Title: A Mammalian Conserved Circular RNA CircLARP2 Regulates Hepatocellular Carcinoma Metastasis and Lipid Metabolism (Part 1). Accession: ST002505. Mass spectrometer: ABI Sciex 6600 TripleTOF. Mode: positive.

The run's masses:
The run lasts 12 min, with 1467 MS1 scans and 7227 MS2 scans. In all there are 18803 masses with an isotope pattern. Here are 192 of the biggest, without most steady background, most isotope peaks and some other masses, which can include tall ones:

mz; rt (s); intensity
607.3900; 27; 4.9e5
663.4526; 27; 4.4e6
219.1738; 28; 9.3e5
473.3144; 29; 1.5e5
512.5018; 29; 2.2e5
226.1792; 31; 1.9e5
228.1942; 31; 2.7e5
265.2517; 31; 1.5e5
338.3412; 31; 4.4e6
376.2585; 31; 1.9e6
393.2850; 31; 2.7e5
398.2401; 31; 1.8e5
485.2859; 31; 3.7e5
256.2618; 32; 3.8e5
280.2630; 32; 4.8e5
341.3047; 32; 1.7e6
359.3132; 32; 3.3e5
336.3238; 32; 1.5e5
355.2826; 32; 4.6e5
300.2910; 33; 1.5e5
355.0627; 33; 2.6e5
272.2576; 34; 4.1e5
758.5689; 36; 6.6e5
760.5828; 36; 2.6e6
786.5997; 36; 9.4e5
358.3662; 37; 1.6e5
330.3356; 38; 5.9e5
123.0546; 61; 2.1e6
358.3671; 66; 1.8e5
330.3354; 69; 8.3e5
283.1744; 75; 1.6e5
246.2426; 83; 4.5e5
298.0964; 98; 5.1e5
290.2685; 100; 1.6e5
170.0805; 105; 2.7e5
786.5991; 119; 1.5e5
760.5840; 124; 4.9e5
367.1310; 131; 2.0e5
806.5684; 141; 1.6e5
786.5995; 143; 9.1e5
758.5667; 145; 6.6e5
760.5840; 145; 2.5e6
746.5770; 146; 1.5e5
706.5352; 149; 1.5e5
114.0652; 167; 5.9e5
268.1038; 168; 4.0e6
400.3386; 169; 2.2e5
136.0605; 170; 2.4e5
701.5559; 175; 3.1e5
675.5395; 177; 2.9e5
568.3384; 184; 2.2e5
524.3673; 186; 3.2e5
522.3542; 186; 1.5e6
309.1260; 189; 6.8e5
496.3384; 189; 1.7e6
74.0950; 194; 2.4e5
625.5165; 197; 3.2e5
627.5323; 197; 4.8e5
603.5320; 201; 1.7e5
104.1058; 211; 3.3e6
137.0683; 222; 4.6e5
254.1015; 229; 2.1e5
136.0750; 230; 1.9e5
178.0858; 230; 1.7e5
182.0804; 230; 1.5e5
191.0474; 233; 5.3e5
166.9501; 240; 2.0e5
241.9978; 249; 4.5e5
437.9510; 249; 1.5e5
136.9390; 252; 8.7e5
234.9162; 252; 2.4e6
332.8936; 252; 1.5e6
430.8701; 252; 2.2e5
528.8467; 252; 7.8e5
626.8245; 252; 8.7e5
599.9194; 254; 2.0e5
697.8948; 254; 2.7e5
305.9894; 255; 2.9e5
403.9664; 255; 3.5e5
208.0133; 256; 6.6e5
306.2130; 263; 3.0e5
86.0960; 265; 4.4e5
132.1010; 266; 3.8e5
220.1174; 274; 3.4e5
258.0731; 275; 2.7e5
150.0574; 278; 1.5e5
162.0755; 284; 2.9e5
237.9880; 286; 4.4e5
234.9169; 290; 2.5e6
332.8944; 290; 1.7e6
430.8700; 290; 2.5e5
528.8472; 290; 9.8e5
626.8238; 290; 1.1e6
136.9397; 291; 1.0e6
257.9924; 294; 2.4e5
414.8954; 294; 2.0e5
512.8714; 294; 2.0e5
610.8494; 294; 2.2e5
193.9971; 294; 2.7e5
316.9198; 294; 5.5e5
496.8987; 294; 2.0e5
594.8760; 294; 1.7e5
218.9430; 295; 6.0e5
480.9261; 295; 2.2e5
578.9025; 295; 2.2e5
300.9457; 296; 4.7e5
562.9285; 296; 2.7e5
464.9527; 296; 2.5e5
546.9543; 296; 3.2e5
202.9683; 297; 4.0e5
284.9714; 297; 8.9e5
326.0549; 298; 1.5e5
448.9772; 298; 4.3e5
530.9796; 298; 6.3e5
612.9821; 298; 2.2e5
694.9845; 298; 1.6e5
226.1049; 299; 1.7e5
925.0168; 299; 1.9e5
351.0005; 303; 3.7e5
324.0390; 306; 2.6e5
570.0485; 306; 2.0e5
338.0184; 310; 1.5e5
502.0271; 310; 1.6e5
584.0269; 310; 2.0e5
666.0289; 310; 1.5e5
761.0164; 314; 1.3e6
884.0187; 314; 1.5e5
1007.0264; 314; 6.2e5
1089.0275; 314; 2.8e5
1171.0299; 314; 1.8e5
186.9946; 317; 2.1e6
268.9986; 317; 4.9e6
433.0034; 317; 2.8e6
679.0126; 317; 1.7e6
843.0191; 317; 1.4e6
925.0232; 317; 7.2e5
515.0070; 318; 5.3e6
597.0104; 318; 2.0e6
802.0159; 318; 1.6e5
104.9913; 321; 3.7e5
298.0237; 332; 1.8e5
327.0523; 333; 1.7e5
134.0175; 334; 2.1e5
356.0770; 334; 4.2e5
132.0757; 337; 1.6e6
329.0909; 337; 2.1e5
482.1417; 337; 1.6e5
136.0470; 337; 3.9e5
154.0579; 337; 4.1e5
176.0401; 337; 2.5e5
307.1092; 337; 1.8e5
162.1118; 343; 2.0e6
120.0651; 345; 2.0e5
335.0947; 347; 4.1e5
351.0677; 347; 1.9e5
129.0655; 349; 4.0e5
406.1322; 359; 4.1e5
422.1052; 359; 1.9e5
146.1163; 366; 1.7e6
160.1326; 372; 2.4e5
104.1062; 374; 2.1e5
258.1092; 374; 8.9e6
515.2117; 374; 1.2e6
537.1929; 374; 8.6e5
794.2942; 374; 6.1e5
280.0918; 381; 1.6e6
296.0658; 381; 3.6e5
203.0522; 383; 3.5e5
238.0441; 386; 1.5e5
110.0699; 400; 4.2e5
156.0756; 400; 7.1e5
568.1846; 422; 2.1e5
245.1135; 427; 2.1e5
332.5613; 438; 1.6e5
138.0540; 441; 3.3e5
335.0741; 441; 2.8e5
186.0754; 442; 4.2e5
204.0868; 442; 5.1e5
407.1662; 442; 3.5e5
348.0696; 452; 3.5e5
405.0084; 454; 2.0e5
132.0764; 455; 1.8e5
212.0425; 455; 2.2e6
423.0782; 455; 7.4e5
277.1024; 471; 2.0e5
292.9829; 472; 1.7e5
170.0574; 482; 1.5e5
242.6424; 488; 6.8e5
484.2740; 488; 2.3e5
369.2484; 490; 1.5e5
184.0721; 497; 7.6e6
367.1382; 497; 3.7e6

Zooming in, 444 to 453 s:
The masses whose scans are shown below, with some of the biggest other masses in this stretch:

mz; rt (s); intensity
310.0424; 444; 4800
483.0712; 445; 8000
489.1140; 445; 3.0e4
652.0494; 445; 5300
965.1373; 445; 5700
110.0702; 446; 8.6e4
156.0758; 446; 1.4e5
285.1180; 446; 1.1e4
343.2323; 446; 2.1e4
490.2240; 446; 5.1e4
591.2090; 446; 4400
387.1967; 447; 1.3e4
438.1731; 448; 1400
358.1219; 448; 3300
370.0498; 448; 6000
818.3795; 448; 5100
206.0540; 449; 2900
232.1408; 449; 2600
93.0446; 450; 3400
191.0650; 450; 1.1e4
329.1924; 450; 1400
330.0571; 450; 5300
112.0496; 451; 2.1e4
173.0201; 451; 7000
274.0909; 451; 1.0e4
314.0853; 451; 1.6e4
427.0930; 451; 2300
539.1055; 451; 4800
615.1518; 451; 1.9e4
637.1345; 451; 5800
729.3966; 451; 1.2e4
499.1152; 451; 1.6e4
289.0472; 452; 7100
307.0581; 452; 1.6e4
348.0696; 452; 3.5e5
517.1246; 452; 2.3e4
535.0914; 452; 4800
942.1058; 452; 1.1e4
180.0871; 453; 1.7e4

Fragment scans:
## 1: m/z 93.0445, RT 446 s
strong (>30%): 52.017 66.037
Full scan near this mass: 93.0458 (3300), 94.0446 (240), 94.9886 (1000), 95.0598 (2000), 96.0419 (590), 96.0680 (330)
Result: Best ion formula, uncertain: C5H5N2+. Another ion of the same compound would help confirm this. Estimated probability 0.85.
Peak formulas, by exact mass: 52.017 C3H2N+

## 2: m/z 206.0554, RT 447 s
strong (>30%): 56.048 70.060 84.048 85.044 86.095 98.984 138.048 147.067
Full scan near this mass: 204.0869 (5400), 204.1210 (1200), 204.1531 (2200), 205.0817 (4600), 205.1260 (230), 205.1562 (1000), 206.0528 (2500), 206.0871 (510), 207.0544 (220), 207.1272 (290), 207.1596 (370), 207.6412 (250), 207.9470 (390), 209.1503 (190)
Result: Composition C5H14NNaO4P+; not identified further. Another ion of the same compound would help confirm this. Some main peaks are unassigned, so the spectrum may be mixed.

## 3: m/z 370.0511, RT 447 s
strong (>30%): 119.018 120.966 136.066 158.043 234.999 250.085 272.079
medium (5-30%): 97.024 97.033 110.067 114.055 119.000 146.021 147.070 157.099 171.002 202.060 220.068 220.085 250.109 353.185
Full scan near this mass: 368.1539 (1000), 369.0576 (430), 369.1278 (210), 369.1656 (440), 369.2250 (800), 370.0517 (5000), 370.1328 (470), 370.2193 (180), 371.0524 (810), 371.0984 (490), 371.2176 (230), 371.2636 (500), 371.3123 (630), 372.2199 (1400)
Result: Best ion formula, uncertain: C10H14N5NaO7P+.

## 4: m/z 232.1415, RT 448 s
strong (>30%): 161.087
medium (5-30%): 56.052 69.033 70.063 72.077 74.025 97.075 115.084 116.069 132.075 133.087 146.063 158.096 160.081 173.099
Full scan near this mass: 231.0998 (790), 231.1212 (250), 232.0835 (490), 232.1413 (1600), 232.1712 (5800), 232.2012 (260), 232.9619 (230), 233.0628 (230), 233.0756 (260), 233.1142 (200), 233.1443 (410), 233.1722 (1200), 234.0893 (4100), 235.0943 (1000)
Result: By mass alone: 97.075 C5H9N2+. The spectrum may be mixed.

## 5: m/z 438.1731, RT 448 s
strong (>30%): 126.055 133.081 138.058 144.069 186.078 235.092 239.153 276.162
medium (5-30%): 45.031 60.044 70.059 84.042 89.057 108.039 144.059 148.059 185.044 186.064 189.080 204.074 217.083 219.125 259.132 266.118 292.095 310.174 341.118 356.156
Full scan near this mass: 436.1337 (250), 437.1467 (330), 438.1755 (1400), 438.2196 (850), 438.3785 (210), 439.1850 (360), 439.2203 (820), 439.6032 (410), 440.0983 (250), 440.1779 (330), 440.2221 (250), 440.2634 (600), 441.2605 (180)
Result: Neutral losses: C8H13NO5 to 235.092. By mass alone: 60.044 C2H6NO+. The spectrum may be mixed.

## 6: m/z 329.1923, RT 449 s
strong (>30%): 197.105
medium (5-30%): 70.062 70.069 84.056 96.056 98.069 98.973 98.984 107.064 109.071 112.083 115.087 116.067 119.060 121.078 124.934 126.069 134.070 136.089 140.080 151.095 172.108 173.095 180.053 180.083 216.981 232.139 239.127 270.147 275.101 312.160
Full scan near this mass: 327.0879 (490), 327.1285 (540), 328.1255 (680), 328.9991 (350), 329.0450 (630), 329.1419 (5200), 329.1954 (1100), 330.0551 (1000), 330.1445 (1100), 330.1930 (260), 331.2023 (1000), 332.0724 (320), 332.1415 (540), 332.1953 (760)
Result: By mass alone: 119.060 C7H7N2+, 115.087 C5H11N2O+. The spectrum may be mixed.

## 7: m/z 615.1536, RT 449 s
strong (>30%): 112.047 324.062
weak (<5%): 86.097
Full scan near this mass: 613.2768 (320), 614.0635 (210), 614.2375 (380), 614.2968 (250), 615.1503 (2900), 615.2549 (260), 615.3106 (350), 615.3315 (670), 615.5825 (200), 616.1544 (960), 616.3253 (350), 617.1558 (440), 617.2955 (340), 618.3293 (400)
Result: Composition C20H32N4O16P+; not identified further. This scan alone may not settle the call.

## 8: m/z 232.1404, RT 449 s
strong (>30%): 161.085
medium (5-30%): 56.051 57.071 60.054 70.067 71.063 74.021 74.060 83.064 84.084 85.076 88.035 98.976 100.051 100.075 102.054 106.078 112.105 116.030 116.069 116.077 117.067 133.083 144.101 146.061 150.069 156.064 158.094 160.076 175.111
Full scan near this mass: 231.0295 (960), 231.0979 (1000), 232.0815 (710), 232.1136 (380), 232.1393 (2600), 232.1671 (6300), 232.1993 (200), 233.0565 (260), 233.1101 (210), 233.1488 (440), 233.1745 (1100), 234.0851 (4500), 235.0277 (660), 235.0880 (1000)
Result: By mass alone: 85.076 C4H9N2+. The spectrum may be mixed.

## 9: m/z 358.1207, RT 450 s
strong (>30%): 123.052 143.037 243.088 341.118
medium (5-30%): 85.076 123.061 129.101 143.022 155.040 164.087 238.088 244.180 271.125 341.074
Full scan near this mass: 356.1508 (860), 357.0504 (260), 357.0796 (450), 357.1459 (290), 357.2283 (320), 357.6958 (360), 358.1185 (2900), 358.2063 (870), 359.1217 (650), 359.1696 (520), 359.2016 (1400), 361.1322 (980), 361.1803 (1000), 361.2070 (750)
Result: Neutral losses: C8H13NO5 to 155.040. By mass alone: 85.076 C4H9N2+.

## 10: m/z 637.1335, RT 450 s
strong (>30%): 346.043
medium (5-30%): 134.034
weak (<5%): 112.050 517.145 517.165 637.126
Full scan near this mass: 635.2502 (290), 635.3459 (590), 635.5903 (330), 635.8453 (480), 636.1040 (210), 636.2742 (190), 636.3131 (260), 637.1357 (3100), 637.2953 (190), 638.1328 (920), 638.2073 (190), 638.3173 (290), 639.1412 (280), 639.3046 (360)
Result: Likely CMP-N-acetyl-beta-neuraminate, CC(=O)NC1C(O)CC(OP(=O)(O)OCC2OC(n3ccc(N)nc3=O)C(O)C2O)(C(=O)O)OC1C(O)C(O)CO (C20H31N4O16P, [M+Na]+). Estimated probability 0.78.
Possible structures for C20H31N4O16P [M+Na]+ (probability): 0.78 CMP-N-acetyl-beta-neuraminate, CC(=O)NC1C(O)CC(OP(=O)(O)OCC2OC(n3ccc(N)nc3=O)C(O)C2O)(C(=O)O)OC1C(O)C(O)CO; 0.22 not listed

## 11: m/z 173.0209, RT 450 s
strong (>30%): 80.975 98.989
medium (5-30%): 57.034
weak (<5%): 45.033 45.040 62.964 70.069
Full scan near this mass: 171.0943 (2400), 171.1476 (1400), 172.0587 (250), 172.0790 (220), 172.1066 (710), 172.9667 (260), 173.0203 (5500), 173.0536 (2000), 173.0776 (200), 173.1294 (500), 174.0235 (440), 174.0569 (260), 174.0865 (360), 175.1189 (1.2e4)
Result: Likely formula C3H9O6P ([M+H]+, ion C3H10O6P+). Some main peaks are unassigned, so the spectrum may be mixed.

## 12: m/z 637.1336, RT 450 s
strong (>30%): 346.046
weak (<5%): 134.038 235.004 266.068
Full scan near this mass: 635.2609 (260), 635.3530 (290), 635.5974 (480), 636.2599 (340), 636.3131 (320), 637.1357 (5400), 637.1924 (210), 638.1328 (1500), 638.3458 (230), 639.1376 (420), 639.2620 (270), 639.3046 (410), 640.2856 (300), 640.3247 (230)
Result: Likely CMP-N-acetyl-beta-neuraminate, CC(=O)NC1C(O)CC(OP(=O)(O)OCC2OC(n3ccc(N)nc3=O)C(O)C2O)(C(=O)O)OC1C(O)C(O)CO (C20H31N4O16P, [M+Na]+). Estimated probability 0.78. Likely class: Pyrimidine nucleotides.
Possible structures for C20H31N4O16P [M+Na]+ (probability): 0.78 CMP-N-acetyl-beta-neuraminate, CC(=O)NC1C(O)CC(OP(=O)(O)OCC2OC(n3ccc(N)nc3=O)C(O)C2O)(C(=O)O)OC1C(O)C(O)CO; 0.22 not listed

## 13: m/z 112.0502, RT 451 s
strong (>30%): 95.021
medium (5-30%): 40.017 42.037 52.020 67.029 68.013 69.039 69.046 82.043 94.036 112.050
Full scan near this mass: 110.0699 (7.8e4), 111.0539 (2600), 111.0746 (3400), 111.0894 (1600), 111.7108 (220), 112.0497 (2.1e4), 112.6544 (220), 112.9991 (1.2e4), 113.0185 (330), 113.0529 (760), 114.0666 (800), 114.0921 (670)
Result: Composition C4H6N3O+; not identified further. This scan alone may not settle the call.

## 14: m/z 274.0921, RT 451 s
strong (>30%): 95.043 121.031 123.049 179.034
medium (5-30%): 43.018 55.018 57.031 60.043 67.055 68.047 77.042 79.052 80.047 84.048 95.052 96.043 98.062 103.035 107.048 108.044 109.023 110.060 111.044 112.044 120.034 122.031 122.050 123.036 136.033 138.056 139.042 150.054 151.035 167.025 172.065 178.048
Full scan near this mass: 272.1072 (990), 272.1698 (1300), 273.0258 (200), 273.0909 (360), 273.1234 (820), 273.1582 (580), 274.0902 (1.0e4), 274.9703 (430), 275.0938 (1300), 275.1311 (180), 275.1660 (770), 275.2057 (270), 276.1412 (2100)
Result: Best ion formula, uncertain: C11H16NO7+. Some main peaks are unassigned, so the spectrum may be mixed.

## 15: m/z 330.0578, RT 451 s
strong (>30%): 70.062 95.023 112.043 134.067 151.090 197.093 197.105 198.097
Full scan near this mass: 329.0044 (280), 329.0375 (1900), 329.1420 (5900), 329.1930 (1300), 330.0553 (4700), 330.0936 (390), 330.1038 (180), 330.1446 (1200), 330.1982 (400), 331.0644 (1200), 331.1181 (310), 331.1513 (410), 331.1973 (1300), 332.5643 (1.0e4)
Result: Best ion formula, uncertain: C10H13N5O6P+. Another ion of the same compound would help confirm this. Estimated probability 0.51.
Peak formulas, by exact mass: 198.097 C7H12N5O2+; 197.093 C9H13N2O3+; 95.023 C4H3N2O+

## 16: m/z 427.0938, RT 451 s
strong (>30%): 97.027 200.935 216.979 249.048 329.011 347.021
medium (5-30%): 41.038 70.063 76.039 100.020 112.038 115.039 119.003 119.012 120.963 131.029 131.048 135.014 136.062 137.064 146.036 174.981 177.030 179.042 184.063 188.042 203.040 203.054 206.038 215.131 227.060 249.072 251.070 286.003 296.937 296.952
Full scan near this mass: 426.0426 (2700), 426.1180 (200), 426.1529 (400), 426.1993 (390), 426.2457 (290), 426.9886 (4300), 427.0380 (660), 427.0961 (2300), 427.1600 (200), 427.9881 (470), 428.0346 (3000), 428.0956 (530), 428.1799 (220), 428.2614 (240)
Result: By mass alone: 115.039 C5H7O3+, 76.039 C2H6NO2+, 41.038 C3H5+. The spectrum may be mixed.

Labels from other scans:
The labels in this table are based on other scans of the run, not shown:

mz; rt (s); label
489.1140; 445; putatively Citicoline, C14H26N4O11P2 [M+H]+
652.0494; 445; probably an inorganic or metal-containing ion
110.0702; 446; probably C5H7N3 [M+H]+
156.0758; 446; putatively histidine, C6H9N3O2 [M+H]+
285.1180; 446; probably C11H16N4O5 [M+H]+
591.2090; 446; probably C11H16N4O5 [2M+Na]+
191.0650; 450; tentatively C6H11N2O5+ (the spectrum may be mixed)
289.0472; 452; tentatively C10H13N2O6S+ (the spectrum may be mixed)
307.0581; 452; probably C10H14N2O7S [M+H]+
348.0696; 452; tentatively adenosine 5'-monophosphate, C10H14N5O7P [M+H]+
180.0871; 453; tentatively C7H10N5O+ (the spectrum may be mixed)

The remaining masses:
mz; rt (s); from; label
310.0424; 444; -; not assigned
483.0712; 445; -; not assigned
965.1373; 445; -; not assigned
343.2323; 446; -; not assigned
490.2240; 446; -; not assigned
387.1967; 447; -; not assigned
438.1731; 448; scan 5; not assigned
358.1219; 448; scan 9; not assigned
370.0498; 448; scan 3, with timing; probably [M+Na]+ of the molecule that gives 348.0696 (tentatively adenosine 5'-monophosphate)
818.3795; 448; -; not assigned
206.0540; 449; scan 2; probably C5H14NNaO4P+ (the spectrum may be mixed)
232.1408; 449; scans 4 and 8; not assigned
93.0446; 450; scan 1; tentatively C5H5N2+
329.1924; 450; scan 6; not assigned
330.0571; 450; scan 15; tentatively C10H13N5O6P+
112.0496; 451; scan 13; probably C4H6N3O+
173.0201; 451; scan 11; probably C3H9O6P [M+H]+ (the spectrum may be mixed)
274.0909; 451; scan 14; tentatively C11H16NO7+ (the spectrum may be mixed)
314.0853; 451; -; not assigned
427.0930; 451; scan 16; not assigned
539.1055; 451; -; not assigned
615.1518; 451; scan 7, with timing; probably [M+H]+ of the molecule that gives 637.1345 (likely CMP-N-acetyl-beta-neuraminate)
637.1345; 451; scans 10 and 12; likely CMP-N-acetyl-beta-neuraminate, C20H31N4O16P [M+Na]+
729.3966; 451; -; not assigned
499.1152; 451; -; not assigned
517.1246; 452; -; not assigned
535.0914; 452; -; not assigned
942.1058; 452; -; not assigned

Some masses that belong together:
- At 451 s, 2 masses probably come from one molecule, likely CMP-N-acetyl-beta-neuraminate (C20H31N4O16P): 637.1345 [M+Na]+ and 615.1518 [M+H]+.
- At 452 s, 2 masses probably come from one molecule, tentatively adenosine 5'-monophosphate (C10H14N5O7P): 348.0696 [M+H]+ and 370.0498 [M+Na]+.